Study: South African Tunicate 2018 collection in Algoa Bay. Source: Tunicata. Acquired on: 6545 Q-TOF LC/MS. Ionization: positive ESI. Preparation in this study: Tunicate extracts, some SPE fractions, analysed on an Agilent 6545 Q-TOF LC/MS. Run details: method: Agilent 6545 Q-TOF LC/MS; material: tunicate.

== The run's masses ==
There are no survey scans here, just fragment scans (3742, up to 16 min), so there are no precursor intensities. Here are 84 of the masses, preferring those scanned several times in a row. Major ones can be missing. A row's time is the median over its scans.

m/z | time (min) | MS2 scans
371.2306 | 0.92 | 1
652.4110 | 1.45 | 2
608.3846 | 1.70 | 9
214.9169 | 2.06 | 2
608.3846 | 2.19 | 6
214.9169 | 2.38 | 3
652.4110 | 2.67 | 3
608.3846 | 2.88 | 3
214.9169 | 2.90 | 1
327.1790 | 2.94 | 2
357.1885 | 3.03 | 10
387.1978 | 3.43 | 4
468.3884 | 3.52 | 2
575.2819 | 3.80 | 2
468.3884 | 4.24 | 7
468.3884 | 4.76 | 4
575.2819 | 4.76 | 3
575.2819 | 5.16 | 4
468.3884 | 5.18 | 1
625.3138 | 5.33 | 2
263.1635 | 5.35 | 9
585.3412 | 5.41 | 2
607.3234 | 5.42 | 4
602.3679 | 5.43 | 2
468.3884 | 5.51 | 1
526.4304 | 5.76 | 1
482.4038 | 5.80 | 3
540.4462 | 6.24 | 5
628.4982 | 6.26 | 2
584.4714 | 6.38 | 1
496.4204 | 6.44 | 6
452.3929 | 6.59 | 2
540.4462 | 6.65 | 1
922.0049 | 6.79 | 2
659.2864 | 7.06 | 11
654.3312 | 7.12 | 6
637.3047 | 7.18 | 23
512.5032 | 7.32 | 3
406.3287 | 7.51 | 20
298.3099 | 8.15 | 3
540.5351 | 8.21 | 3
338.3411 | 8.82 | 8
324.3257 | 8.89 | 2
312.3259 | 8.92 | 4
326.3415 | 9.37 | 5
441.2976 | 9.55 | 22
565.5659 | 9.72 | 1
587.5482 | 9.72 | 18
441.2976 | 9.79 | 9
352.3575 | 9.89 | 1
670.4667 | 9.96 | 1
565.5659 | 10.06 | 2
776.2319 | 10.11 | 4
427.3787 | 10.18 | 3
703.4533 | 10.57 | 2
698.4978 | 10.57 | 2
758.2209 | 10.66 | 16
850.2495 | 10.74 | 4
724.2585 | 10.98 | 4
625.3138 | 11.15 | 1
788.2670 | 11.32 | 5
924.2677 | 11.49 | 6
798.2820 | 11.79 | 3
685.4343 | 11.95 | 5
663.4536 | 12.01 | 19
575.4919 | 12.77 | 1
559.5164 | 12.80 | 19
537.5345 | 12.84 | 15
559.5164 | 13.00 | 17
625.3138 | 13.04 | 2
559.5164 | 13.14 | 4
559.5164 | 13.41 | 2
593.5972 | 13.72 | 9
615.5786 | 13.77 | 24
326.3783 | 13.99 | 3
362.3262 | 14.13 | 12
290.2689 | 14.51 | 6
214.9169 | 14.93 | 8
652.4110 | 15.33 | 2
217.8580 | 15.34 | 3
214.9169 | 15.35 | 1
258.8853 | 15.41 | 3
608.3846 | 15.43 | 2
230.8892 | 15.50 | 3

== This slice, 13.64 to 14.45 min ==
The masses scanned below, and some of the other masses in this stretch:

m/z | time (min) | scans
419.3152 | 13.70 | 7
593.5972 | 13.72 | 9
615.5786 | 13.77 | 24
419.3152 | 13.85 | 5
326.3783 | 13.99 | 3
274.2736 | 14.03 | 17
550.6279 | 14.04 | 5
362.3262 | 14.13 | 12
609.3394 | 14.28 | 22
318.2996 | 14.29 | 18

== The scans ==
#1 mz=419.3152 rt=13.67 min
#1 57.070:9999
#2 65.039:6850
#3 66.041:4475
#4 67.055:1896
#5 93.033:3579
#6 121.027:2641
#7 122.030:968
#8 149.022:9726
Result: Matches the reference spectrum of Diisononyl phthalate. Formula C26H42O4, ion [M+H]+, structure CC(C)CCCCCCOC(=O)c1ccccc1C(=O)OCCCCCCC(C)C. A positional isomer or stereoisomer could give the same spectrum. (Benzene and substituted derivatives).
Peak formulas, by exact mass:
57.070 = C4H9+
65.039 = C5H5+
93.033 = C6H5O+
149.022 = C8H5O3+

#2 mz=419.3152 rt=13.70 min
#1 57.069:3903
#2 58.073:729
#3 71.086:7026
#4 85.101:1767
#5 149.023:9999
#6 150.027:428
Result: Level 4: C26H43O4+.
Peak formulas, by exact mass:
57.069 = C4H9+
71.086 = C5H11+
85.101 = C6H13+
149.023 = C8H5O3+

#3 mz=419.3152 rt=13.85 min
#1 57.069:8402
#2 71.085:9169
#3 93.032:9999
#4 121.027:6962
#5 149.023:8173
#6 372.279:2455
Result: [M+H]+, C26H42O4, C(CCCCCC(C)C)OC(=O)c1ccccc1C(=O)OCCCCCCC(C)C, Diisononyl phthalate [level 2] A positional isomer or stereoisomer could give the same spectrum. Class: Benzenoids / Benzene and substituted derivatives.
Peak formulas, by exact mass:
57.069 = C4H9+
71.085 = C5H11+
121.027 = C7H5O2+
149.023 = C8H5O3+

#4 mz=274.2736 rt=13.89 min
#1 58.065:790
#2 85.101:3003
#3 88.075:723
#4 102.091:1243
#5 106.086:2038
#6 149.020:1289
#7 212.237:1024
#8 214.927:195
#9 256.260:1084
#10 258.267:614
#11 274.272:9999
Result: Ion formula C16H36NO2+; adduct and structure open. (p = 1.00).
Peak formulas, by exact mass:
85.101 = C6H13+
212.237 = C14H30N+ (C2H6O2 lost)
274.272 = C16H36NO2+ (precursor)

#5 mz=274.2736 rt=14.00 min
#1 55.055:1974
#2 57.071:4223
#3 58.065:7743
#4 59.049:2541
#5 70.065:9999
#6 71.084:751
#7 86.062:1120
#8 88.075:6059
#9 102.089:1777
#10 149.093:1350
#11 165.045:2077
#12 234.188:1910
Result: Ion formula C16H36NO2+; adduct and structure open. (p = 0.99).
Chance of each structure:
Lauryldiethanolamine, CCCCCCCCCCCCN(CCO)CCO as [M+H]+ 0.16
2-[2-ethyldecyl(2-hydroxyethyl)amino]ethanol, CCCCCCCCC(CC)CN(CCO)CCO as [M+H]+ 0.05
Palmitic acid, CCCCCCCCCCCCCCCC(=O)O as [M+NH4]+ 0.04
not listed 0.75
Peak formulas, by exact mass:
55.055 = C4H7+
57.071 = C4H9+
58.065 = C3H8N+
59.049 = C3H7O+
70.065 = C4H8N+
88.075 = C4H10NO+

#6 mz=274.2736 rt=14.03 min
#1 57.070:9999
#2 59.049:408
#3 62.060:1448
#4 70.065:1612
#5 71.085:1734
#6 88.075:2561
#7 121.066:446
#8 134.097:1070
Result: Ion formula C16H36NO2+; adduct and structure open. (p = 0.99).
Chance of each structure:
Lauryldiethanolamine, CCCCCCCCCCCCN(CCO)CCO as [M+H]+ 0.16
2-[2-ethyldecyl(2-hydroxyethyl)amino]ethanol, CCCCCCCCC(CC)CN(CCO)CCO as [M+H]+ 0.05
Palmitic acid, CCCCCCCCCCCCCCCC(=O)O as [M+NH4]+ 0.04
not listed 0.75
Peak formulas, by exact mass:
57.070 = C4H9+
59.049 = C3H7O+
62.060 = C2H8NO+
70.065 = C4H8N+
71.085 = C5H11+
88.075 = C4H10NO+

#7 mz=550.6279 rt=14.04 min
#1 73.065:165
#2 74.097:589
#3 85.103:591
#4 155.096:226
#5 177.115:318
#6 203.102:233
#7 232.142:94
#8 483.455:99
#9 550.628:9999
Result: Tentative composition C38H80N+.

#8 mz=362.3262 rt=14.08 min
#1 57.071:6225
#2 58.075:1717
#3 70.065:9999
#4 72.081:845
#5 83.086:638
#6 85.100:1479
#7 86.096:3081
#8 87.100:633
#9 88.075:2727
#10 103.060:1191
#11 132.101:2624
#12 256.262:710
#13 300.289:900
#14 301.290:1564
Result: Ion formula C20H44NO4+; adduct and structure open. (p = 0.97).
Chance of each structure for C20H43NO4 [M+H]+:
CCCCCCCCCCCCN(CCOCCO)CCOCCO 0.17
not listed 0.83
Peak formulas, by exact mass:
70.065 = C4H8N+
72.081 = C4H10N+
83.086 = C6H11+
85.100 = C6H13+
86.096 = C5H12N+
88.075 = C4H10NO+
132.101 = C6H14NO2+
300.289 = C18H38NO2+ (C2H6O2 lost)

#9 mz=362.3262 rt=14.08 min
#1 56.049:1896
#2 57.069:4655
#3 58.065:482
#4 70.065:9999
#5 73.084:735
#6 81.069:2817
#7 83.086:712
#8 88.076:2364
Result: Ion C20H44NO4+, likely [M+H]+ of C20H43NO4; structure open. (p = 0.91). Class: Organonitrogen compounds.
Chance of each structure for C20H43NO4 [M+H]+:
CCCCCCCCCCCCN(CCOCCO)CCOCCO 0.22
CCCCCCCCCCCCOCCOCCN(CCO)CCO (in silico) 0.05
not listed 0.73
Peak formulas, by exact mass:
56.049 = C3H6N+
57.069 = C4H9+
58.065 = C3H8N+
70.065 = C4H8N+
83.086 = C6H11+
88.076 = C4H10NO+

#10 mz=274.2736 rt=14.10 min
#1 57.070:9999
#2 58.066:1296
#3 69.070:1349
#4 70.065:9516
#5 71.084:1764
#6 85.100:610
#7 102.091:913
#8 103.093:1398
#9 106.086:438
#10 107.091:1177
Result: Ion formula C16H36NO2+; adduct and structure open. (p = 0.99).
Peak formulas, by exact mass:
57.070 = C4H9+
69.070 = C5H9+
85.100 = C6H13+

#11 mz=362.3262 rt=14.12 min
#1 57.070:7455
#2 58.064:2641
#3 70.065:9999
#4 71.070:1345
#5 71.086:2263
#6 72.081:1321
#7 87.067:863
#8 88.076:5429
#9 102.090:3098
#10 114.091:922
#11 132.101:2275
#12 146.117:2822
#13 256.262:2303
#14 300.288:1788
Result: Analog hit: Lauryldiethanolamine | CCCCCCCCCCCCN(CCO)CCO | [M+H]+ | delta +88.0524 | +C4H8O2. Likely C20H43NO4, observed as [M+H]+. Treat the relationship as a lead only.
Peak formulas, by exact mass:
57.070 = C4H9+
70.065 = C4H8N+
71.086 = C5H11+
72.081 = C4H10N+
88.076 = C4H10NO+
102.090 = C5H12NO+
146.117 = C7H16NO2+
256.262 = C16H34NO+
300.288 = C18H38NO2+ (C2H6O2 lost)

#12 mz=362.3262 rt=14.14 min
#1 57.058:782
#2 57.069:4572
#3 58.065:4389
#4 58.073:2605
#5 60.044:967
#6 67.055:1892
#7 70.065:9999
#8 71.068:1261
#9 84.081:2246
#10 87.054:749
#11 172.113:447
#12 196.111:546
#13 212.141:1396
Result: Ion formula C20H44NO4+; adduct and structure open. (p = 0.98).
Peak formulas, by exact mass:
57.069 = C4H9+
58.065 = C3H8N+
60.044 = C2H6NO+
67.055 = C5H7+
70.065 = C4H8N+
84.081 = C5H10N+

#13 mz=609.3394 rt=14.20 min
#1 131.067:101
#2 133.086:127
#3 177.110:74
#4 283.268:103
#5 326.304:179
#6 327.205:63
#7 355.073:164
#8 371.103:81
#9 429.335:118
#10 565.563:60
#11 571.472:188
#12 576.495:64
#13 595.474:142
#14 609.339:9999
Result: Tentative composition C34H50NaO8+. This scan alone may not settle the call.

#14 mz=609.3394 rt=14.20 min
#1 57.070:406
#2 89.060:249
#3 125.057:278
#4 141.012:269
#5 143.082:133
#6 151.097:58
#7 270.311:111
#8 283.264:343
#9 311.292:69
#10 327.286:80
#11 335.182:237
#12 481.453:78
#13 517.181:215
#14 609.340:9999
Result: Tentative composition C34H50NaO8+. This scan alone may not settle the call. (p = 0.66).
Peak formulas, by exact mass:
57.070 = C4H9+
125.057 = C5H10NaO2+
151.097 = C6H15O4+
283.264 = C18H35O2+
335.182 = C17H28NaO5+
609.340 = C34H50NaO8+ (precursor)

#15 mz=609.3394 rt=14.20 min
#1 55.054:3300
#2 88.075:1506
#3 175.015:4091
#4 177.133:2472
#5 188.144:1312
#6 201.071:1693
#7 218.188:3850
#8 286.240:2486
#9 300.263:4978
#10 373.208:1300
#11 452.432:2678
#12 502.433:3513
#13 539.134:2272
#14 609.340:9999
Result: Tentative composition C34H50NaO8+. This scan alone may not settle the call.

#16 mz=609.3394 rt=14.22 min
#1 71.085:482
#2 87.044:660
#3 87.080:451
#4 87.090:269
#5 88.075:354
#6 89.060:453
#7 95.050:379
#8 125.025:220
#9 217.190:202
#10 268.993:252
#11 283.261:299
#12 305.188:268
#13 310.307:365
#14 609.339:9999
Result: Tentative composition C34H50NaO8+. This scan alone may not settle the call. (p = 0.68).
Peak formulas, by exact mass:
71.085 = C5H11+
87.044 = C4H7O2+
87.080 = C5H11O+
95.050 = C6H7O+
609.339 = C34H50NaO8+ (precursor)

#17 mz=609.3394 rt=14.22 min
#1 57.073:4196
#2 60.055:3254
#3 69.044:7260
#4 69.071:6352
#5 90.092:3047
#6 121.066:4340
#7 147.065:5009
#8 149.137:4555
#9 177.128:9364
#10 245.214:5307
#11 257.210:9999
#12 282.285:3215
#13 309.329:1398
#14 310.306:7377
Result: Tentative composition C34H50NaO8+. This scan alone may not settle the call. Some main peaks are unassigned, so the spectrum may be mixed.

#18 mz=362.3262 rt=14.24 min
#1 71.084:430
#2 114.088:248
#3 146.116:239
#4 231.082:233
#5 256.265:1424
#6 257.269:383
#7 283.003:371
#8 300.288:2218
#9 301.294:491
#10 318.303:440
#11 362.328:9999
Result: Ion formula C20H44NO4+; adduct and structure open. This scan alone may not settle the call.

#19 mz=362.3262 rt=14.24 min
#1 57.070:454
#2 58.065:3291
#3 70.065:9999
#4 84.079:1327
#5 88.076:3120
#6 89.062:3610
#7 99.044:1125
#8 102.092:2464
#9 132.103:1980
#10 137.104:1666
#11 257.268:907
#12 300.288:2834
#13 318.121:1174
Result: Ion formula C20H44NO4+; adduct and structure open. (p = 0.97).
Chance of each structure for C20H43NO4 [M+H]+:
CCCCCCCCCCCCN(CCOCCO)CCOCCO 0.37
not listed 0.63
Peak formulas, by exact mass:
57.070 = C4H9+
58.065 = C3H8N+
70.065 = C4H8N+
88.076 = C4H10NO+
99.044 = C5H7O2+
102.092 = C5H12NO+
132.103 = C6H14NO2+
300.288 = C18H38NO2+ (C2H6O2 lost)

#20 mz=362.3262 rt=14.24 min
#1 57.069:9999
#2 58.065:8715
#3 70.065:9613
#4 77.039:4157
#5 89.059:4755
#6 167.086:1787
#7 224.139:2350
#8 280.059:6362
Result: Tentative composition C20H44NO4+. (p = 0.87).
Chance of each structure:
CCCCCCCCCCCCN(CCOCCO)CCOCCO as [M+H]+ 0.08
18-(2-hydroxyethoxy)octadecanoic acid, O=C(O)CCCCCCCCCCCCCCCCCOCCO as [M+NH4]+ 0.05
CCCCOCCOCCN(CCOCCCC)CCOCCCC as [M+H]+ 0.05
2-(2-hydroxyethoxy)ethyl hexadecanoate, CCCCCCCCCCCCCCCC(=O)OCCOCCO as [M+NH4]+ 0.04
10,20-Dihydroxyeicosanoic acid, O=C(O)CCCCCCCCC(O)CCCCCCCCCCO as [M+NH4]+ 0.04
not listed 0.74
Peak formulas, by exact mass:
57.069 = C4H9+
58.065 = C3H8N+
70.065 = C4H8N+
77.039 = C6H5+

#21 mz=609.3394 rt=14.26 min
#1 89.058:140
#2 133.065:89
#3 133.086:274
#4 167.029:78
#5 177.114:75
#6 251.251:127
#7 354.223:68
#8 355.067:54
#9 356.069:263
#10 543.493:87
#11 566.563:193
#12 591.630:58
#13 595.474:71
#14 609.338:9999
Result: Tentative composition C34H50NaO8+. This scan alone may not settle the call.

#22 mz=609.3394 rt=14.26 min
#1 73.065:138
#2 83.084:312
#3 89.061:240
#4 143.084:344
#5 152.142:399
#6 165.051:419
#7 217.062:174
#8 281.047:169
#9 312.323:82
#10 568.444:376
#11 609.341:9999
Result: Tentative composition C34H50NaO8+. This scan alone may not settle the call.

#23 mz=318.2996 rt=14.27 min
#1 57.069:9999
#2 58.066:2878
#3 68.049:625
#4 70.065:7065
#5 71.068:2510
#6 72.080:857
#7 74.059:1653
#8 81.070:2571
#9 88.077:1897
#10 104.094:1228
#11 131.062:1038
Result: Tentative composition C18H40NO3+. (p = 0.81).
Peak formulas, by exact mass:
57.069 = C4H9+
81.070 = C6H9+

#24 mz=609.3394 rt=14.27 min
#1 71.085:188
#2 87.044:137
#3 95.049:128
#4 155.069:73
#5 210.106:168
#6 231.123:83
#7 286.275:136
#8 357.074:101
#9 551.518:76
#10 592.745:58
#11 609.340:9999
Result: Tentative composition C34H50NaO8+. This scan alone may not settle the call.

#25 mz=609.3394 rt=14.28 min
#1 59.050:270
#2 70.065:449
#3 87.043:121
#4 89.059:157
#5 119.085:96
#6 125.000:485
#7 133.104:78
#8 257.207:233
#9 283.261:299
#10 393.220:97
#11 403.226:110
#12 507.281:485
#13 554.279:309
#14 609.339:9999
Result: By mass alone: 119.085 C9H11+, 89.059 C4H9O2+, 70.065 C4H8N+, 59.050 C3H7O+.

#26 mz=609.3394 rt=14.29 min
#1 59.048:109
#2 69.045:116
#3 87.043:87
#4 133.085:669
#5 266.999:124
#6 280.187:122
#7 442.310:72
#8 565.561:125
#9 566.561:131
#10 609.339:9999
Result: Tentative composition C34H50NaO8+. This scan alone may not settle the call. (p = 0.73).
Peak formulas, by exact mass:
59.048 = C3H7O+
87.043 = C4H7O2+
442.310 = C28H42O4+•
609.339 = C34H50NaO8+ (precursor)

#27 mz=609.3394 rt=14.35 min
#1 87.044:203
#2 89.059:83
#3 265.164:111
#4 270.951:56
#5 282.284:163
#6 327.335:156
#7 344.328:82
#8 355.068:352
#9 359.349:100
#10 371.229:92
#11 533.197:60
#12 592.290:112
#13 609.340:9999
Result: Tentative composition C34H50NaO8+. This scan alone may not settle the call.

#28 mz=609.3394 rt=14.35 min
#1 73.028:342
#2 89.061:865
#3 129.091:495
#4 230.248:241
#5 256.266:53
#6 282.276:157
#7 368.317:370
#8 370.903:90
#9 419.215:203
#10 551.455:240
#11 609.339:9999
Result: Tentative composition C34H50NaO8+. This scan alone may not settle the call. (p = 0.73).
Peak formulas, by exact mass:
73.028 = C3H5O2+
129.091 = C7H13O2+
609.339 = C34H50NaO8+ (precursor)

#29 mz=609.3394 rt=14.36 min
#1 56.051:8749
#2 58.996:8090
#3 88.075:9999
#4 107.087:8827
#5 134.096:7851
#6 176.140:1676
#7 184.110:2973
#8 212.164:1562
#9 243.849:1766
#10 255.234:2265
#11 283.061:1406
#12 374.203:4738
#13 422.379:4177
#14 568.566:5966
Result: Tentative composition C34H50NaO8+. This scan alone may not settle the call. Some main peaks are unassigned, so the spectrum may be mixed.

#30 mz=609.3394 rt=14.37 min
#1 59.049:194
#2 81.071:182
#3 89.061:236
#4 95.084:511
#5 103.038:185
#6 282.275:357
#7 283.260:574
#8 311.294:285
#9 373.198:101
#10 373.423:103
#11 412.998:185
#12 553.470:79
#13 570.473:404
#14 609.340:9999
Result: Tentative composition C34H50NaO8+. This scan alone may not settle the call.

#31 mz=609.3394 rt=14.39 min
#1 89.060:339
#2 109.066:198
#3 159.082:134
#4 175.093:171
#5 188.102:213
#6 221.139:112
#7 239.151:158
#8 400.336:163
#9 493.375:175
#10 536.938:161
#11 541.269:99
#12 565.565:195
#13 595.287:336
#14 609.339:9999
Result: Tentative composition C34H50NaO8+. This scan alone may not settle the call.

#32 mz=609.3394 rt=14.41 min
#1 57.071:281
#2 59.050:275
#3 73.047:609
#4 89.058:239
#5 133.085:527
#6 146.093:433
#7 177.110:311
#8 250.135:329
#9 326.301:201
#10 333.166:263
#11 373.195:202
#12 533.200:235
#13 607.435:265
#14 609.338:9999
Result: Tentative composition C34H50NaO8+. This scan alone may not settle the call.

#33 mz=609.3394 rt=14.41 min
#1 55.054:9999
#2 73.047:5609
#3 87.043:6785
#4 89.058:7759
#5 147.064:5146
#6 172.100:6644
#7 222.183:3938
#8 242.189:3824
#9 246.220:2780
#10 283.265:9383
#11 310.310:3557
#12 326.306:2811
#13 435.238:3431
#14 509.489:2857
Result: Tentative composition C34H50NaO8+. This scan alone may not settle the call.

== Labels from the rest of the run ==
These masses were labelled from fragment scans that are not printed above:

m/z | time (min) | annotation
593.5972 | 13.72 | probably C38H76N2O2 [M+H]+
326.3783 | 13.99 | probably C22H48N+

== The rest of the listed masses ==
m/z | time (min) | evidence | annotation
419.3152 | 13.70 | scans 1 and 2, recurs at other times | putatively Diisononyl phthalate or an isomer, C26H42O4 [M+H]+, usually a lab contaminant (perhaps background, or a peak's tail)
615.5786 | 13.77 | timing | probably [M+Na]+ of the molecule that gives 593.5972 (C38H76N2O2)
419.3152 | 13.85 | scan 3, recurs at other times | putatively Diisononyl phthalate or an isomer, C26H42O4 [M+H]+, usually a lab contaminant (perhaps background, or a peak's tail)
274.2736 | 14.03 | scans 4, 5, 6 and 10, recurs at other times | C16H36NO2+ (perhaps background, or a peak's tail)
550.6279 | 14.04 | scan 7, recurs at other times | tentatively C38H80N+ (perhaps background, or a peak's tail)
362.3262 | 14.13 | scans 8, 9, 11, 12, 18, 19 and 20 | probably C20H43NO4 [M+H]+
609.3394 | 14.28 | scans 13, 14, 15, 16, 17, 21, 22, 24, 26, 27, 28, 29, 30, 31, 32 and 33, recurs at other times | tentatively C34H50NaO8+ (perhaps background, or a peak's tail)
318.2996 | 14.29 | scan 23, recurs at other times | tentatively C18H40NO3+ (perhaps background, or a peak's tail)

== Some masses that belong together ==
- At 13.72 min, 2 masses probably come from one molecule, C38H76N2O2: 593.5972 [M+H]+ and 615.5786 [M+Na]+.